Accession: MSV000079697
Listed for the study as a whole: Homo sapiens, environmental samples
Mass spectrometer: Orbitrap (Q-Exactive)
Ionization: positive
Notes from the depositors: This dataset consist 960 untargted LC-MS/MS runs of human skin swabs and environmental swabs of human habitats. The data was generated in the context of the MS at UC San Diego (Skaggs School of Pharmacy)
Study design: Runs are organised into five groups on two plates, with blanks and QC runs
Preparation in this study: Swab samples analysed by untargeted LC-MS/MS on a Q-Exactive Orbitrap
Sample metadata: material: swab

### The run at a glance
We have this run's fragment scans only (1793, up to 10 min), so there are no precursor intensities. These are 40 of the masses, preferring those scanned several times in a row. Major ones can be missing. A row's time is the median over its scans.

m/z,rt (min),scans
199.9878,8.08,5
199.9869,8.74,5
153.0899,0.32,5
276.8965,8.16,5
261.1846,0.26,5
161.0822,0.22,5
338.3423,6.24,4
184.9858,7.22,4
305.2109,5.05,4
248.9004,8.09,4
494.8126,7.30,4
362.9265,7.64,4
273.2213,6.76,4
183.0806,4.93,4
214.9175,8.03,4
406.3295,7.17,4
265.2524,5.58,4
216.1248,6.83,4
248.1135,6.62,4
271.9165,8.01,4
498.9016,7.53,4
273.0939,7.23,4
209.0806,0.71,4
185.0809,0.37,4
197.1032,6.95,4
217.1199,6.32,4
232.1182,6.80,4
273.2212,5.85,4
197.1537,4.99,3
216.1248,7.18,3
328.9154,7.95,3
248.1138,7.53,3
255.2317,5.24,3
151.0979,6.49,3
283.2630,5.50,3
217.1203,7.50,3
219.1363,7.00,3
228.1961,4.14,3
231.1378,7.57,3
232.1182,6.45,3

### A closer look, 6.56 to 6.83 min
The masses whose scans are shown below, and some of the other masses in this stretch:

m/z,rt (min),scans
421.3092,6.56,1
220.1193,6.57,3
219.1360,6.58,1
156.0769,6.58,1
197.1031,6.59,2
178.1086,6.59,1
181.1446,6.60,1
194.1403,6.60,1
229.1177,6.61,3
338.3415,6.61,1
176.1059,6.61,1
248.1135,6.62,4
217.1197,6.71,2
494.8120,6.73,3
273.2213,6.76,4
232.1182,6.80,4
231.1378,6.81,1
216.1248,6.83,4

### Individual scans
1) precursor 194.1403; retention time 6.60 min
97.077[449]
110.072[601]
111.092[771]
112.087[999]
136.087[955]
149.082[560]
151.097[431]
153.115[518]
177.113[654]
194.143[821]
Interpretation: Precursor loses NH3 to 177.113, C2H7N to 149.082. Ranked ion formulas (unconfirmed): C9H16N5+, score 0.71. The first would be C9H15N5 as [M+H]+. If C9H16N5+: assigned product ions: 151.097 C7H11N4+, 149.082 C7H9N4+, 136.087 C7H10N3+, 112.087 C5H10N3+, 111.092 C6H11N2+, 110.072 C5H8N3+, 97.077 C5H9N2+. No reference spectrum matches.

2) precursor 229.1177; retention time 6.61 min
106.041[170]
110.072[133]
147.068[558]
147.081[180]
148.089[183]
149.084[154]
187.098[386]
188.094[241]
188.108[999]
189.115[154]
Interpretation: By mass alone: 110.072 C5H8N3+, 106.041 C5H4N3+. Formula: undetermined. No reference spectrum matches.

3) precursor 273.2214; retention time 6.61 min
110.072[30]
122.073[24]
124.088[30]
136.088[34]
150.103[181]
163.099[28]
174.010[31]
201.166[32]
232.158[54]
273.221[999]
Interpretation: Tentative composition C19H29O+. This scan alone may not settle the call.

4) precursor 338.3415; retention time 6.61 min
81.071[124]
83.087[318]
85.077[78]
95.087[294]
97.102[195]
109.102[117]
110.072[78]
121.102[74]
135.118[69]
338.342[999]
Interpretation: Composition C22H44NO+; not identified further.

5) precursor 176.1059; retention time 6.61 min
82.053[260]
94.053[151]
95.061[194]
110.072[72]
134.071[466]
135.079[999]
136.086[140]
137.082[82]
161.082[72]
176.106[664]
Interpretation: By mass alone: 137.082 C6H9N4+, 134.071 C7H8N3+, 110.072 C5H8N3+. Formula: undetermined. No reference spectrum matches.

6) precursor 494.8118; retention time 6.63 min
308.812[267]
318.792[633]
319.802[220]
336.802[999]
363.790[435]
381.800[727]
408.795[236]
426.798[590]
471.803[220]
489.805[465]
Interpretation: Reads as inorganic or metal-containing ion. Estimated probability 0.80.

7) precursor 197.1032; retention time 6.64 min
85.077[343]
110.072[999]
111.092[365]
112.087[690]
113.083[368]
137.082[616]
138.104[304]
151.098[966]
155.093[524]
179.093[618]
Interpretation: Ion C8H13N4O2+, likely [M+H]+ of C8H12N4O2; structure open. Estimated probability 0.83.
Candidates for C8H12N4O2 [M+H]+, with the chance of each:
  2-acetamido-3-(1H-imidazol-5-yl)propanamide, CC(=O)NC(Cc1cnc[nH]1)C(N)=O, p=0.09
  N-acetyl-2-amino-3-(1H-imidazol-5-yl)propanamide, CC(=O)NC(=O)C(N)Cc1cnc[nH]1, p=0.06
  CC(=N)NC(Cc1cnc[nH]1)C(=O)O (in silico), p=0.03
  none of these, p=0.82
Peak assignments:
  179.093 C8H11N4O+ (loss of H2O)
  155.093 C6H11N4O+ (loss of C2H2O)
  151.098 C7H11N4+ (loss of CH2O2)
  138.104 C7H12N3+ (loss of CHNO2)
  137.082 C6H9N4+ (loss of C2H4O2)
  113.083 C4H9N4+ (loss of C4H4O2)
  112.087 C5H10N3+ (loss of C3H3NO2)
  111.092 C6H11N2+ (loss of C2H2N2O2)
  110.072 C5H8N3+ (loss of C3H5NO2)
  85.077 C4H9N2+

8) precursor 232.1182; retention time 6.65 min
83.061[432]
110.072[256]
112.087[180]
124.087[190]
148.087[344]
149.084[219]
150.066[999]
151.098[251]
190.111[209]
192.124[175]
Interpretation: By mass alone: 150.066 C7H8N3O+, 148.087 C8H10N3+, 124.087 C6H10N3+, 112.087 C5H10N3+, 110.072 C5H8N3+, 83.061 C4H7N2+. Possible markers: 110.072 (histidine immonium). Formula: undetermined. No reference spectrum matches.

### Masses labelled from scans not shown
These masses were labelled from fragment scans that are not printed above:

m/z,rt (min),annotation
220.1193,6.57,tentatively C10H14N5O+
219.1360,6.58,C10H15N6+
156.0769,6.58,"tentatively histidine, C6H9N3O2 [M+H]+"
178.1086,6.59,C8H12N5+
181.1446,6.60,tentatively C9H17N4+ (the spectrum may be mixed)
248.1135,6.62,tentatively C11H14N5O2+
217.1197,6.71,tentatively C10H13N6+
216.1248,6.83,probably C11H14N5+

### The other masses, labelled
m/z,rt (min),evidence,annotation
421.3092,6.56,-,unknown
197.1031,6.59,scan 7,probably C8H12N4O2 [M+H]+
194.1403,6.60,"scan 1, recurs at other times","unknown (perhaps background, or a peak's tail)"
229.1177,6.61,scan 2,unknown
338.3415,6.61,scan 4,probably C22H44NO+
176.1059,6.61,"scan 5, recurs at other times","unknown (perhaps background, or a peak's tail)"
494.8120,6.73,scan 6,probably an inorganic or metal-containing ion
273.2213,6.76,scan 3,tentatively C19H29O+
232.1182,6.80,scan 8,unknown
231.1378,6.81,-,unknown